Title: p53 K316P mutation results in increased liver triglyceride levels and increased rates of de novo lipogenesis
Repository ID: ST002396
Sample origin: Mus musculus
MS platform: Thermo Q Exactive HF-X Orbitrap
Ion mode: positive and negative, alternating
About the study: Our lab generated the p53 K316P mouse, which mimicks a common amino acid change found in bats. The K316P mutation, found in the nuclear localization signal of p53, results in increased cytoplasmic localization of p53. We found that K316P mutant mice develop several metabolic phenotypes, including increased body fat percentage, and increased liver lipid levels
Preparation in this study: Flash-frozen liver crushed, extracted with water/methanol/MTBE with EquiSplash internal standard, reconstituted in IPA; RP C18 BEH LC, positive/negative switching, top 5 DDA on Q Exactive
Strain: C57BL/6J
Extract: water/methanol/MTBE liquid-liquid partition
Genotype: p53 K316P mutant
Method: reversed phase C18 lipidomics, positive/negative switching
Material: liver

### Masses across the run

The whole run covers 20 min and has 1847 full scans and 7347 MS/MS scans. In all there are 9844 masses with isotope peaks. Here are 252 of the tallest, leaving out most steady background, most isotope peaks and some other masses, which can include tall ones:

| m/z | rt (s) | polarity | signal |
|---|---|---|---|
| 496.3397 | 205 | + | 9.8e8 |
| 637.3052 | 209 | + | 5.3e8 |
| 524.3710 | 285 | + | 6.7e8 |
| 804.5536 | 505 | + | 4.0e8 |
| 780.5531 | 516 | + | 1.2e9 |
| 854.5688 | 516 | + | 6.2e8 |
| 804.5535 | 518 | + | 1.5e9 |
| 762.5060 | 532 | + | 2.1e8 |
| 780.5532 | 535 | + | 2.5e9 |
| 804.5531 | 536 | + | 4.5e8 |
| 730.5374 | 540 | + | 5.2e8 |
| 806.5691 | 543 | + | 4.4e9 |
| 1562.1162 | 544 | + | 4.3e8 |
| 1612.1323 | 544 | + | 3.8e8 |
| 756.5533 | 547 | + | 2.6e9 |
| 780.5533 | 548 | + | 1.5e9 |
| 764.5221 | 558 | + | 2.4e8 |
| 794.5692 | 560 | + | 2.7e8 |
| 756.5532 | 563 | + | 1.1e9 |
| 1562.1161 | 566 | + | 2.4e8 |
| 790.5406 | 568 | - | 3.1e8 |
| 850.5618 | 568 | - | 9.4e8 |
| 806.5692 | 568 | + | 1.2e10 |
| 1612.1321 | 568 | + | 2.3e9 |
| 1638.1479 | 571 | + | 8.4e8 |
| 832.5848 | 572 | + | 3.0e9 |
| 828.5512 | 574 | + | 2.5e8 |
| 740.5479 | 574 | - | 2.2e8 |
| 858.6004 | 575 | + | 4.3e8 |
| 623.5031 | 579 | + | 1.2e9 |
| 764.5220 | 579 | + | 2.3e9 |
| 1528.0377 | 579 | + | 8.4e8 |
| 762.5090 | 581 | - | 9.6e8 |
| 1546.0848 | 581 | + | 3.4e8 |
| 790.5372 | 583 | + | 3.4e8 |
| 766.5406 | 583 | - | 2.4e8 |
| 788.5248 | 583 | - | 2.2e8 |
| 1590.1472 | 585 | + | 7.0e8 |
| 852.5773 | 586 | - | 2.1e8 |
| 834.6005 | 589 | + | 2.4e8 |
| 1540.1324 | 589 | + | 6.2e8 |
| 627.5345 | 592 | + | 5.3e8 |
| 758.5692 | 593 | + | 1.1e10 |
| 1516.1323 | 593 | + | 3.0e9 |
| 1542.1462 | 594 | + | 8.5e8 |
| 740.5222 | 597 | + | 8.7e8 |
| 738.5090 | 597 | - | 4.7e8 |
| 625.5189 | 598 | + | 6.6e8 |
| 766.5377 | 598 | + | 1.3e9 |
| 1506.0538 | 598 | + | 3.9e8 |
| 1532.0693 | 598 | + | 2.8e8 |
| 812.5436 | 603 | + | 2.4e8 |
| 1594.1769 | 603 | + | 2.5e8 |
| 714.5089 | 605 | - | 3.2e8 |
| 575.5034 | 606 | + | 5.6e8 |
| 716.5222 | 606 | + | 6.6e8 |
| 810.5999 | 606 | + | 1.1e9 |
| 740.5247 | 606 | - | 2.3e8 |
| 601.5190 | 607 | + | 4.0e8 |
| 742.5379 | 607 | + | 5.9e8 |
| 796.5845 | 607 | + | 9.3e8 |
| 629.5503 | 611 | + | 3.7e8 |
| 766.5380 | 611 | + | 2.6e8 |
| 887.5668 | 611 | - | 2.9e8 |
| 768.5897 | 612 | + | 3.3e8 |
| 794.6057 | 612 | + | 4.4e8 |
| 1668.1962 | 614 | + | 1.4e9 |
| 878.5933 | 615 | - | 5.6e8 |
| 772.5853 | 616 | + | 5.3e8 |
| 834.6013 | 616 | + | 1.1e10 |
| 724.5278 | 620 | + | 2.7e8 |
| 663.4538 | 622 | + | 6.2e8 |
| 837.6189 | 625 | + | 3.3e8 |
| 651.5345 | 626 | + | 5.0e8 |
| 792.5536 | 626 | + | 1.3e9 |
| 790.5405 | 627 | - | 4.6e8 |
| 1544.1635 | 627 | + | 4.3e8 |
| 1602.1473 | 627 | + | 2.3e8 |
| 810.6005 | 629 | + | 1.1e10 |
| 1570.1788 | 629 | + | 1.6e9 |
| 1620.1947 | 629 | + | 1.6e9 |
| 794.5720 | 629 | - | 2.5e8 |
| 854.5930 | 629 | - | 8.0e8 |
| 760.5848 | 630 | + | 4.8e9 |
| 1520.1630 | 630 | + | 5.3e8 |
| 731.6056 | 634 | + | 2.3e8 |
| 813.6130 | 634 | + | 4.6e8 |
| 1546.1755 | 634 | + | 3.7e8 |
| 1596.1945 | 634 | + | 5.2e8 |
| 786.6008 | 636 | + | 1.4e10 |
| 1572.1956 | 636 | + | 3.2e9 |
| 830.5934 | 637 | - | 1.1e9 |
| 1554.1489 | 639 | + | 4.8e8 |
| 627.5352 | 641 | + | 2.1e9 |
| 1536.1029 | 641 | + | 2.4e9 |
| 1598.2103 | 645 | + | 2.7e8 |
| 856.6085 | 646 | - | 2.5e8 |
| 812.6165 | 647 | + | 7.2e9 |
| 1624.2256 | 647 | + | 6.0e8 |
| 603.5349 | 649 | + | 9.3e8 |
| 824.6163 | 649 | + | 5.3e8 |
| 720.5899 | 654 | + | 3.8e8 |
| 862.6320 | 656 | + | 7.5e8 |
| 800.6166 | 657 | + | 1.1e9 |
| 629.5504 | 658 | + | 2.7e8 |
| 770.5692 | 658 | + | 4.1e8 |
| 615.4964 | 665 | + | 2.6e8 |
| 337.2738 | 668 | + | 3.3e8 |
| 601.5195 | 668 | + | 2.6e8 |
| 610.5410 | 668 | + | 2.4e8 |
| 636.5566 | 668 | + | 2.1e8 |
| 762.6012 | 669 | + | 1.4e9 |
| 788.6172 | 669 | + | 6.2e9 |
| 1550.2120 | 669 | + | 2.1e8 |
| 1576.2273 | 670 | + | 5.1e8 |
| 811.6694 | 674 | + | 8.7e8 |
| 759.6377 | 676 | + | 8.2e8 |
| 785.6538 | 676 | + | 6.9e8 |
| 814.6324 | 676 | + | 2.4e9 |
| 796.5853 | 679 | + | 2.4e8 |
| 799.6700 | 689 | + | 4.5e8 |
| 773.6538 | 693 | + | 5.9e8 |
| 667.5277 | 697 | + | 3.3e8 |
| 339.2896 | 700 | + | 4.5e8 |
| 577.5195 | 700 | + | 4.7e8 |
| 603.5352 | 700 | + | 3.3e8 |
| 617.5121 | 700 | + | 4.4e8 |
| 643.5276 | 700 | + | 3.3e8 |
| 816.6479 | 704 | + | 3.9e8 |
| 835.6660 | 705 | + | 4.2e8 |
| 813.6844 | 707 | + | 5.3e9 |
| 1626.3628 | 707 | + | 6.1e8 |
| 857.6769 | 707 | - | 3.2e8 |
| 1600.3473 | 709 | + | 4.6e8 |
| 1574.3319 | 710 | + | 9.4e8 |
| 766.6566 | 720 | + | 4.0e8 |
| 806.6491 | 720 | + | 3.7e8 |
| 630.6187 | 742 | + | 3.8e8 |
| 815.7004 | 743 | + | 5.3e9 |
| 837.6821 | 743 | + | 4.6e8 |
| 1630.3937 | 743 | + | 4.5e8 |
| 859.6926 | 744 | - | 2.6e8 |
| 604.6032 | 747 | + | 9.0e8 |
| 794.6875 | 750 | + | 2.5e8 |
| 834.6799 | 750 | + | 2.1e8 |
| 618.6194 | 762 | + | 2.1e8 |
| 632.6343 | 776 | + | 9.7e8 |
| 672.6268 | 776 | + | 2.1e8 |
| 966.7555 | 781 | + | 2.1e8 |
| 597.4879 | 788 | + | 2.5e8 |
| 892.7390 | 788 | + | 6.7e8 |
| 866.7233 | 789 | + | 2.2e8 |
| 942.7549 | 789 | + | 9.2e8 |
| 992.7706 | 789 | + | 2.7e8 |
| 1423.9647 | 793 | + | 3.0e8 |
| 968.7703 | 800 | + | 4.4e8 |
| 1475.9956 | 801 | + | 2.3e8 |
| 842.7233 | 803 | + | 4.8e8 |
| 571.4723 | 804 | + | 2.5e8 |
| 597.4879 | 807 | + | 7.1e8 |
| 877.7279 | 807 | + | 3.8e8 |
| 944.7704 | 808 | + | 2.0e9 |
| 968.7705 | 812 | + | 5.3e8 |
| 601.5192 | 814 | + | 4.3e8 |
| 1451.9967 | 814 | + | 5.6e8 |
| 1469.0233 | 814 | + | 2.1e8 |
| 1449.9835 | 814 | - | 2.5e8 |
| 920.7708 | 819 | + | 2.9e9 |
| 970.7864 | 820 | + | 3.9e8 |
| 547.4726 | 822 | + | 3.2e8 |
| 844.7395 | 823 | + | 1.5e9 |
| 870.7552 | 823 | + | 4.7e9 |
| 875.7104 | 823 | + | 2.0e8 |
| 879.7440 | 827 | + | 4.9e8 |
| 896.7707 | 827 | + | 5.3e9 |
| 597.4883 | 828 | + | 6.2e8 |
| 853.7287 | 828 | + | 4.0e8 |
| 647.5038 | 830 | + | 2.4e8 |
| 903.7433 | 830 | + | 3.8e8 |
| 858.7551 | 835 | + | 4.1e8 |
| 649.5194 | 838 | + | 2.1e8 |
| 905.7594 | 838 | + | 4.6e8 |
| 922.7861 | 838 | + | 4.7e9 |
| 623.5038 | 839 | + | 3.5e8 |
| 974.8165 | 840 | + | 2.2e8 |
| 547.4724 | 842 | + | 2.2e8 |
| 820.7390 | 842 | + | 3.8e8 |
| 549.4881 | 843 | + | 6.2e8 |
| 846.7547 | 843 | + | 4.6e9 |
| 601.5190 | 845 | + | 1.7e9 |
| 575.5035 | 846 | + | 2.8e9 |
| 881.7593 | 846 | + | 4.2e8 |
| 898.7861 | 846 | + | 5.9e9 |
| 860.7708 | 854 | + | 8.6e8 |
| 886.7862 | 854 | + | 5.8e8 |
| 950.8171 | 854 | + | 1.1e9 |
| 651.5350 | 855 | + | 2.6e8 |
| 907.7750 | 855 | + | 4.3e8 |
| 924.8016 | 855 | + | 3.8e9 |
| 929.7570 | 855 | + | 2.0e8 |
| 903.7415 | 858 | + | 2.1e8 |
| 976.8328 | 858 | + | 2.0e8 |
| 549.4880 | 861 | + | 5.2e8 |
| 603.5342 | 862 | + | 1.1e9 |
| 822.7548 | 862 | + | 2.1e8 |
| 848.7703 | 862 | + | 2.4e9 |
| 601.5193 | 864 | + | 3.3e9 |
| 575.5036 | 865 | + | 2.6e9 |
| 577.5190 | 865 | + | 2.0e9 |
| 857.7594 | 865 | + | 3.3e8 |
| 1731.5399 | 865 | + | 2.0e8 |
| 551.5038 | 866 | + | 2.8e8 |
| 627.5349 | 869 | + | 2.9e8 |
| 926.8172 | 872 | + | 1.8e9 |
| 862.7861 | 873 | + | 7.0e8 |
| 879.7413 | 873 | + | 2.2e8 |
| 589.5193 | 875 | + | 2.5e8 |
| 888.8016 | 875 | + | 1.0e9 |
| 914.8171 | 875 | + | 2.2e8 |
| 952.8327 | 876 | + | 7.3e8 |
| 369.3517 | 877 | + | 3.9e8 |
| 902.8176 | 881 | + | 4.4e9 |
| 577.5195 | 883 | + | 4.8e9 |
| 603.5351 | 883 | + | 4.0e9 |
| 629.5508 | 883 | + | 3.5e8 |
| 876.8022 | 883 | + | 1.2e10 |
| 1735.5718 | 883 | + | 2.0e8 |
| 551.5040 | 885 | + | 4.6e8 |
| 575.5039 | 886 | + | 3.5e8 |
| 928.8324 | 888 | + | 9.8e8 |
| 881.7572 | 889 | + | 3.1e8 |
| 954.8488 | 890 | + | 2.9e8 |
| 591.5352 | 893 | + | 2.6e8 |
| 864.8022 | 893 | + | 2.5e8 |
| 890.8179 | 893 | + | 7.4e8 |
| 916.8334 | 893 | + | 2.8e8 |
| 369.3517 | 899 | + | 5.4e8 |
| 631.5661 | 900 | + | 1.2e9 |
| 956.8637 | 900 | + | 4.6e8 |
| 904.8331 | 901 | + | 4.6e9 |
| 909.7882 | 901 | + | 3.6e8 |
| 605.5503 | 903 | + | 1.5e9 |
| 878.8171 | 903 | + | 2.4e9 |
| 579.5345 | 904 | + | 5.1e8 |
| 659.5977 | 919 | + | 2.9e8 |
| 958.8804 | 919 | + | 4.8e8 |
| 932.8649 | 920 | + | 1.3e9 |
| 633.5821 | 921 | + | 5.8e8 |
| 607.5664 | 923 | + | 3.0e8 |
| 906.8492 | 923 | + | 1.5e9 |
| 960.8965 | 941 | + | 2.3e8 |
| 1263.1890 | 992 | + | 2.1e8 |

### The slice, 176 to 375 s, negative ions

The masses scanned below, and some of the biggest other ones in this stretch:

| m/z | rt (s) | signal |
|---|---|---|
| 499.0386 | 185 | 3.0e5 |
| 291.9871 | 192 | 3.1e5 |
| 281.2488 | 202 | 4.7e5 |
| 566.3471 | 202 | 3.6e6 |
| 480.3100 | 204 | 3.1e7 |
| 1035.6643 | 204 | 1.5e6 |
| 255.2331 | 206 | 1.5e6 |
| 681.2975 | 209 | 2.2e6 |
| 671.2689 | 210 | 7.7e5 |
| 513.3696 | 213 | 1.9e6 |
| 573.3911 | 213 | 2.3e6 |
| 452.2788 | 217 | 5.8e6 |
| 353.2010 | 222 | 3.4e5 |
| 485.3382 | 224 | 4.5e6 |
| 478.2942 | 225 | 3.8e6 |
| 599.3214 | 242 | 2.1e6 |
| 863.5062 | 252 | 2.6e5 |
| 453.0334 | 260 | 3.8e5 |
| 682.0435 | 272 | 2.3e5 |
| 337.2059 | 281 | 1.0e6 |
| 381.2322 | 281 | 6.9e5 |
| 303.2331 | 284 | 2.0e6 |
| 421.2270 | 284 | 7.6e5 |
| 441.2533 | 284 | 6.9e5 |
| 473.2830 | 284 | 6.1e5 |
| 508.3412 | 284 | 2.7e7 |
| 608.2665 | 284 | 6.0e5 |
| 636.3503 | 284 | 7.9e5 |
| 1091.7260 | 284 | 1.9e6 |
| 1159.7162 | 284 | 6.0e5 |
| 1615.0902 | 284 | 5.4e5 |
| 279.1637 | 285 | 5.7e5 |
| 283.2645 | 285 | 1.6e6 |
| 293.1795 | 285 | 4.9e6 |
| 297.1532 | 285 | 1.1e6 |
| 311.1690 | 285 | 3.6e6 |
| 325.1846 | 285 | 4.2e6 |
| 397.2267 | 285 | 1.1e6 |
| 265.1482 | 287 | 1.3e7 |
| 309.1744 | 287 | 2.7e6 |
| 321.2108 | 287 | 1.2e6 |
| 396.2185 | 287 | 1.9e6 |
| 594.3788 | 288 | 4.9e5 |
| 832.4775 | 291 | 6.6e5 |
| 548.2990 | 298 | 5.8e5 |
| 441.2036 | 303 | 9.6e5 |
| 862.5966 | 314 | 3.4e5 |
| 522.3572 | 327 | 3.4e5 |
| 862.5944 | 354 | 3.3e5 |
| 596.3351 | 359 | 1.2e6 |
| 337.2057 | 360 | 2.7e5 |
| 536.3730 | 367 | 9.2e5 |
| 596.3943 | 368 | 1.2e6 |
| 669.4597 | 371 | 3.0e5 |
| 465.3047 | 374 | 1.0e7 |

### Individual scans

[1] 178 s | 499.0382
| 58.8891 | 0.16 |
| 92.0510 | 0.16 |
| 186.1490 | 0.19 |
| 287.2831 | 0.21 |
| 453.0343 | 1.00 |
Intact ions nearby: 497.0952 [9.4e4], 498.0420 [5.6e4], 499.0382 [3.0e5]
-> Neutral losses: CH2O2 to 453.0343. By mass alone: 92.0510 C6H6N-. Formula: undetermined. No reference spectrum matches.

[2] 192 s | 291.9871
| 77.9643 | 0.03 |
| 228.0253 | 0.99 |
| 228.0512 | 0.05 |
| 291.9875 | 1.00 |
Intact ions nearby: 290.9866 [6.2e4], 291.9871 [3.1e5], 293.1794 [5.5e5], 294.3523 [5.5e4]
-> Ion C8H4F6NO2S-, likely [M-H]- of C8H5F6NO2S; structure open. Likely class: Benzene and substituted derivatives.
Structure candidates for C8H5F6NO2S [M-H]-, most likely first: 3,5-bis(trifluoromethyl)benzenesulfonamide, NS(=O)(=O)c1cc(C(F)(F)F)cc(C(F)(F)F)c1 0.16; 2,5-bis(trifluoromethyl)benzenesulfonamide, NS(=O)(=O)c1cc(C(F)(F)F)ccc1C(F)(F)F 0.06; 2,4-bis(trifluoromethyl)benzenesulfonamide, NS(=O)(=O)c1ccc(C(F)(F)F)cc1C(F)(F)F 0.04; not listed 0.74

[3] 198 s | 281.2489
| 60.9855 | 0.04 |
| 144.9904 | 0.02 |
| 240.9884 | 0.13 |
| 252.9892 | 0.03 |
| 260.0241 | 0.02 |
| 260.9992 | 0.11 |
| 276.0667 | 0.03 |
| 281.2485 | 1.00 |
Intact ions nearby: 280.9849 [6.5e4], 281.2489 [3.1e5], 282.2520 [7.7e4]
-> Ion formula probably C18H33O2-.

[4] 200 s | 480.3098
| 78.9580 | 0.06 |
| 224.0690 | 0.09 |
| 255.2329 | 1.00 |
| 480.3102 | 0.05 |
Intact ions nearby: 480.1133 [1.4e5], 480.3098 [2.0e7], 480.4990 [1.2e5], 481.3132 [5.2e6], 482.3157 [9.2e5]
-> The ion is C23H47NO7P-. Likely class: Glycerophospholipids.

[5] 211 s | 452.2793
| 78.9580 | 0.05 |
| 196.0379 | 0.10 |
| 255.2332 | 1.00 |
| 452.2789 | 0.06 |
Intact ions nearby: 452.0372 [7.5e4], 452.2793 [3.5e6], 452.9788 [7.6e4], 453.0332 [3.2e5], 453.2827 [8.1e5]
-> Lipid: LPE 16:0 (C21H44NO7P, [M-H]-).

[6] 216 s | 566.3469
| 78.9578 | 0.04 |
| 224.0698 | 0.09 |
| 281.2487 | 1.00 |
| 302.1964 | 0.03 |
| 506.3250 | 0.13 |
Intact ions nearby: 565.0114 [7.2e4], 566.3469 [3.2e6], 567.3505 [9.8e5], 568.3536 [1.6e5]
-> Fragments: 506.3250 C25H49NO7P-, 281.2487 C18H33O2-, 224.0698 C7H15NO5P-. lysophosphatidylcholine; LPC 18:1; C26H52NO7P; [M+HCOO]-.

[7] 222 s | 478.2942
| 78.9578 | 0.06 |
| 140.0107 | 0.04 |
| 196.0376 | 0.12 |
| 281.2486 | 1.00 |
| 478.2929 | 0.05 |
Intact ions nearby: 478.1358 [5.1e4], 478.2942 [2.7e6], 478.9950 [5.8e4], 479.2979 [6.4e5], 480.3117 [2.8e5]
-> Lipid: LPE 18:1 (C23H46NO7P, [M-H]-).

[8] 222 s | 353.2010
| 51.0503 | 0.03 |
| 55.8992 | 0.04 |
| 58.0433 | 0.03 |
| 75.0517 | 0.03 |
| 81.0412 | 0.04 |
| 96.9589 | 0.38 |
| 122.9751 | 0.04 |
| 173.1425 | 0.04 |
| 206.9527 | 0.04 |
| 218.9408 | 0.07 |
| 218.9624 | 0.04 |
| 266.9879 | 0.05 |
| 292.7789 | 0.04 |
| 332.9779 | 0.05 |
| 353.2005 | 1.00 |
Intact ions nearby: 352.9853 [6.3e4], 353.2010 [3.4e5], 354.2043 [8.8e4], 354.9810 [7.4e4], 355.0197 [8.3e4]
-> The ion is C16H33O6S-. Another ion of the same compound would help confirm this.

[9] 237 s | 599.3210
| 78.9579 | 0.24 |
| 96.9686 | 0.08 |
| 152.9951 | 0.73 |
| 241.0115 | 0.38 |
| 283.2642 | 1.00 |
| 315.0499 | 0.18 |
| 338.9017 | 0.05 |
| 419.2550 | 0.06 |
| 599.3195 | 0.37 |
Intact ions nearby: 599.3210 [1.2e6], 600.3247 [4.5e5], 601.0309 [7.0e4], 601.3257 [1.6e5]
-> lysophosphatidylinositol; LPI 18:0; C27H53O12P; [M-H]-.

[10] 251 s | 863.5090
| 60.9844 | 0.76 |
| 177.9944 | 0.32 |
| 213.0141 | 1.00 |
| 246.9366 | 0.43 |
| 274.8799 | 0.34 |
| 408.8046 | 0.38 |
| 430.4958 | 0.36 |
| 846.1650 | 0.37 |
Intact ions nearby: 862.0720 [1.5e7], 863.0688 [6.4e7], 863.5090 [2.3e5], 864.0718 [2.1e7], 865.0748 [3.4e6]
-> Ion formula probably C47H76O12P-. The spectrum may be mixed.

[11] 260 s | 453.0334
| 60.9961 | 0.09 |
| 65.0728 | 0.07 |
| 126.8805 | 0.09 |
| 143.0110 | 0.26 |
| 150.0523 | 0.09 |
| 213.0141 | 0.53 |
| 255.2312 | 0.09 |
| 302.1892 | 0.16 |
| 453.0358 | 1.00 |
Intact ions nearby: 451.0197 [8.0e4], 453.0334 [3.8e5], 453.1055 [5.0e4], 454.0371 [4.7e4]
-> Formula: undetermined. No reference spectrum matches.

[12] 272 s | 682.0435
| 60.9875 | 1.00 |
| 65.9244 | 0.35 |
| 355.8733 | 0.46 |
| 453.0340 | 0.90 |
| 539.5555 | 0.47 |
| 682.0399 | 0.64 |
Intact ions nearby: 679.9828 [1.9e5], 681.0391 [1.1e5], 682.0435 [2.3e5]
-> Likely inorganic or metal-containing ion.

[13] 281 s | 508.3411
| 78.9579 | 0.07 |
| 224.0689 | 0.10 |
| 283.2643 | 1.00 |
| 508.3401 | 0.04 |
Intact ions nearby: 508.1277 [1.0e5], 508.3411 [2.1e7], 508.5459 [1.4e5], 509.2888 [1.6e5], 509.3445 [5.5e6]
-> Ion C25H51NO7P-, likely [M-H]- of C25H52NO7P; structure open. Likely class: Glycerophospholipids.
Structure candidates for C25H52NO7P [M-H]-, most likely first: CCCCCCCCCCCCCCCCCC(=O)OCC(O)COP(=O)(O)OCCN(C)C 0.47; not listed 0.53

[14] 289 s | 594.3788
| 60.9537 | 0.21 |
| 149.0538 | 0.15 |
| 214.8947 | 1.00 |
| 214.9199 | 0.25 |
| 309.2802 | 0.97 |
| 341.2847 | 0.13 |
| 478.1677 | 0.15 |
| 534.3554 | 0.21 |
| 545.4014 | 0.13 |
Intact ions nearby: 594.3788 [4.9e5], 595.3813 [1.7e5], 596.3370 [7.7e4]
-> Lipid: LPC 20:1 (C28H56NO7P, [M+HCOO]-). The chain is known only by its carbons and double bonds.

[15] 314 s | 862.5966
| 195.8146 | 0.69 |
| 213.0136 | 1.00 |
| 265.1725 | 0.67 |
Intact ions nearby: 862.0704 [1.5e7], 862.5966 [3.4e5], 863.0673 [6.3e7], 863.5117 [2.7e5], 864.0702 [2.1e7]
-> Ion formula probably C49H85NO9P-. The spectrum may be mixed.

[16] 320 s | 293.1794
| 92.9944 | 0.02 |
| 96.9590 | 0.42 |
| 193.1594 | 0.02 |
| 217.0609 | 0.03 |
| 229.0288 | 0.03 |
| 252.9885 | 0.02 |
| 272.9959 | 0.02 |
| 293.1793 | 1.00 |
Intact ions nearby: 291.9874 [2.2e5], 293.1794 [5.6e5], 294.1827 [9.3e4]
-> Ion C14H29O4S-, likely [M-H]- of C14H30O4S; structure open.

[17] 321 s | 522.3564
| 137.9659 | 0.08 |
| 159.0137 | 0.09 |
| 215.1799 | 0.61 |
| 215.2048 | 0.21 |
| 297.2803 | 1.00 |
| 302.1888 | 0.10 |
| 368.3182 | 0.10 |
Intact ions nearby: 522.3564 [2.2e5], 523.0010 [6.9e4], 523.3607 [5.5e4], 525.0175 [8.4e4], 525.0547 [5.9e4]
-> The ion is C26H53NO7P-.

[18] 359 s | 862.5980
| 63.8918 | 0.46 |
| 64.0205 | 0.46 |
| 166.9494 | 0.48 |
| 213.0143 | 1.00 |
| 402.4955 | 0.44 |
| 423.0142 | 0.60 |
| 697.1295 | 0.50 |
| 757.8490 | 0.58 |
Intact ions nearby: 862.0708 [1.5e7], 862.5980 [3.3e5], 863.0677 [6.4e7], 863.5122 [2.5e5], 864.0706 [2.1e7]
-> Ion formula probably C49H85NO9P-. The spectrum may be mixed.

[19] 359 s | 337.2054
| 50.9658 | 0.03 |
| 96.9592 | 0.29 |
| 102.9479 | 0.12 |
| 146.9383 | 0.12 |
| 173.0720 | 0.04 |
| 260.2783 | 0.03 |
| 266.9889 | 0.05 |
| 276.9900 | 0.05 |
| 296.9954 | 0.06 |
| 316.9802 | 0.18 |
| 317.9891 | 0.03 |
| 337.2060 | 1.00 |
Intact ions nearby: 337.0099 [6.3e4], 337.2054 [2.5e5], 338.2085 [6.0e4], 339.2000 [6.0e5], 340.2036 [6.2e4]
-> The ion is C16H33O5S-.

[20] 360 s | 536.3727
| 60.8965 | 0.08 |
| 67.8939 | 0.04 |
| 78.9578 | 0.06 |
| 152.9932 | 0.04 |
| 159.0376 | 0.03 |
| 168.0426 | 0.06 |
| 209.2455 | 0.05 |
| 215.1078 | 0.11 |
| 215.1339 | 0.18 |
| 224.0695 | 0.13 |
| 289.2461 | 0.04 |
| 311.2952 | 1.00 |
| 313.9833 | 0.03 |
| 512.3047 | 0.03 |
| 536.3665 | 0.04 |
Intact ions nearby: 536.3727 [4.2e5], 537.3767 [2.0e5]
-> Ion formula probably C27H55NO7P-. Another ion of the same compound would help confirm this.

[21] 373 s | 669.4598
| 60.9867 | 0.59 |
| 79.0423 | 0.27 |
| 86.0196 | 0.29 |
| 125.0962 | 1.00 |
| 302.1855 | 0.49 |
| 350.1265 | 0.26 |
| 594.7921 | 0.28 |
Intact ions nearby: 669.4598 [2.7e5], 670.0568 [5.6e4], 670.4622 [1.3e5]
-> Ion formula probably C37H65O10-. A better scan would help confirm this. Some main peaks are unassigned, so the spectrum may be mixed.

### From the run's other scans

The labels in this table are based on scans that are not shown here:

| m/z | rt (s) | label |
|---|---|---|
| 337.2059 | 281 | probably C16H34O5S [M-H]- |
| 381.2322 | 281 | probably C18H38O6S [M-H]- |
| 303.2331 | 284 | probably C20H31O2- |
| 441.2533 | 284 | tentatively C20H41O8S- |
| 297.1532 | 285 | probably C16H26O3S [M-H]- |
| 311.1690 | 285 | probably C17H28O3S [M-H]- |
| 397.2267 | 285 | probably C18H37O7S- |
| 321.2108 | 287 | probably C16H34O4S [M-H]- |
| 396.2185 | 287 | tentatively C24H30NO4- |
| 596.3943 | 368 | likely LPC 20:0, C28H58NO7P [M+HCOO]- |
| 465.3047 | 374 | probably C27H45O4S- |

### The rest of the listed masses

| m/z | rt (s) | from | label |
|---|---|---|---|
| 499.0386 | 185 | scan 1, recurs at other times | no label (perhaps background, or a peak's tail) |
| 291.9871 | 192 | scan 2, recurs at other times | probably C8H5F6NO2S [M-H]- (perhaps background, or a peak's tail) |
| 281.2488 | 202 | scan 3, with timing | C18H33O2-, probably an in-source fragment of the molecule that gives 566.3471 (LPC 18:1) |
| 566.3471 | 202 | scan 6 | LPC 18:1, C26H52NO7P [M+HCOO]- |
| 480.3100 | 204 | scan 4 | C23H47NO7P- |
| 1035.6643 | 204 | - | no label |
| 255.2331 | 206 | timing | probably an in-source fragment of the molecule that gives 480.3100 (C23H47NO7P-) |
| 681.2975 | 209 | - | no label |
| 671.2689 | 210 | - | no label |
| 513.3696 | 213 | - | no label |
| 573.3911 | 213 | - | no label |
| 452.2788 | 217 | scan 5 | LPE 16:0, C21H44NO7P [M-H]- |
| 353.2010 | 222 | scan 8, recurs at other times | probably C16H33O6S- (perhaps background, or a peak's tail) |
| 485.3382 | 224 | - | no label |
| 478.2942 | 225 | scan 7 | LPE 18:1, C23H46NO7P [M-H]- |
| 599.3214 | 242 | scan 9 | LPI 18:0, C27H53O12P [M-H]- |
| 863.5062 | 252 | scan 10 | tentatively C47H76O12P- (the spectrum may be mixed) |
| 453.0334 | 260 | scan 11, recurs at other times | no label (perhaps background, or a peak's tail) |
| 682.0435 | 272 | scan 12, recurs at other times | probably an inorganic or metal-containing ion (perhaps background, or a peak's tail) |
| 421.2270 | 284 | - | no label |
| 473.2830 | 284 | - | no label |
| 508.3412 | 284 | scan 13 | probably C25H52NO7P [M-H]- |
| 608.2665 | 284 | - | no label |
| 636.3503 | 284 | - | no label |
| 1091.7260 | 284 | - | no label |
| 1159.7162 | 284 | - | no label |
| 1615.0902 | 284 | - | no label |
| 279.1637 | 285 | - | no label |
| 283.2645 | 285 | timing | probably an in-source fragment of the molecule that gives 508.3412 (C25H52NO7P) |
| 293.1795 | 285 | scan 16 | probably C14H30O4S [M-H]- |
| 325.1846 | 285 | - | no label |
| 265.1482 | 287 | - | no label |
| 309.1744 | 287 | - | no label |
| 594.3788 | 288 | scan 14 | LPC 20:1, C28H56NO7P [M+HCOO]- |
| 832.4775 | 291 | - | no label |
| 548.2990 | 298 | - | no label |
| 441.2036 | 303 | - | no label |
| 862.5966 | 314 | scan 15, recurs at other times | tentatively C49H85NO9P- (the spectrum may be mixed) (perhaps background, or a peak's tail) |
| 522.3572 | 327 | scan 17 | C26H53NO7P- |
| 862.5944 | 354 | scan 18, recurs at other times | tentatively C49H85NO9P- (the spectrum may be mixed) (perhaps background, or a peak's tail) |
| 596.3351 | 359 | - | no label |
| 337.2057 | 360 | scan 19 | probably C16H33O5S- |
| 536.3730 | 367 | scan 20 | tentatively C27H55NO7P- |
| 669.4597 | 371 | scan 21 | tentatively C37H65O10- (the spectrum may be mixed) |

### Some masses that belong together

- At 202 s, 2 masses probably come from one molecule, LPC 18:1 (C26H52NO7P): 566.3471 [M+HCOO]- and 281.2488 fragment.
- At 284 s, 2 masses probably come from one molecule, C25H52NO7P: 508.3412 [M-H]- and 283.2645 fragment.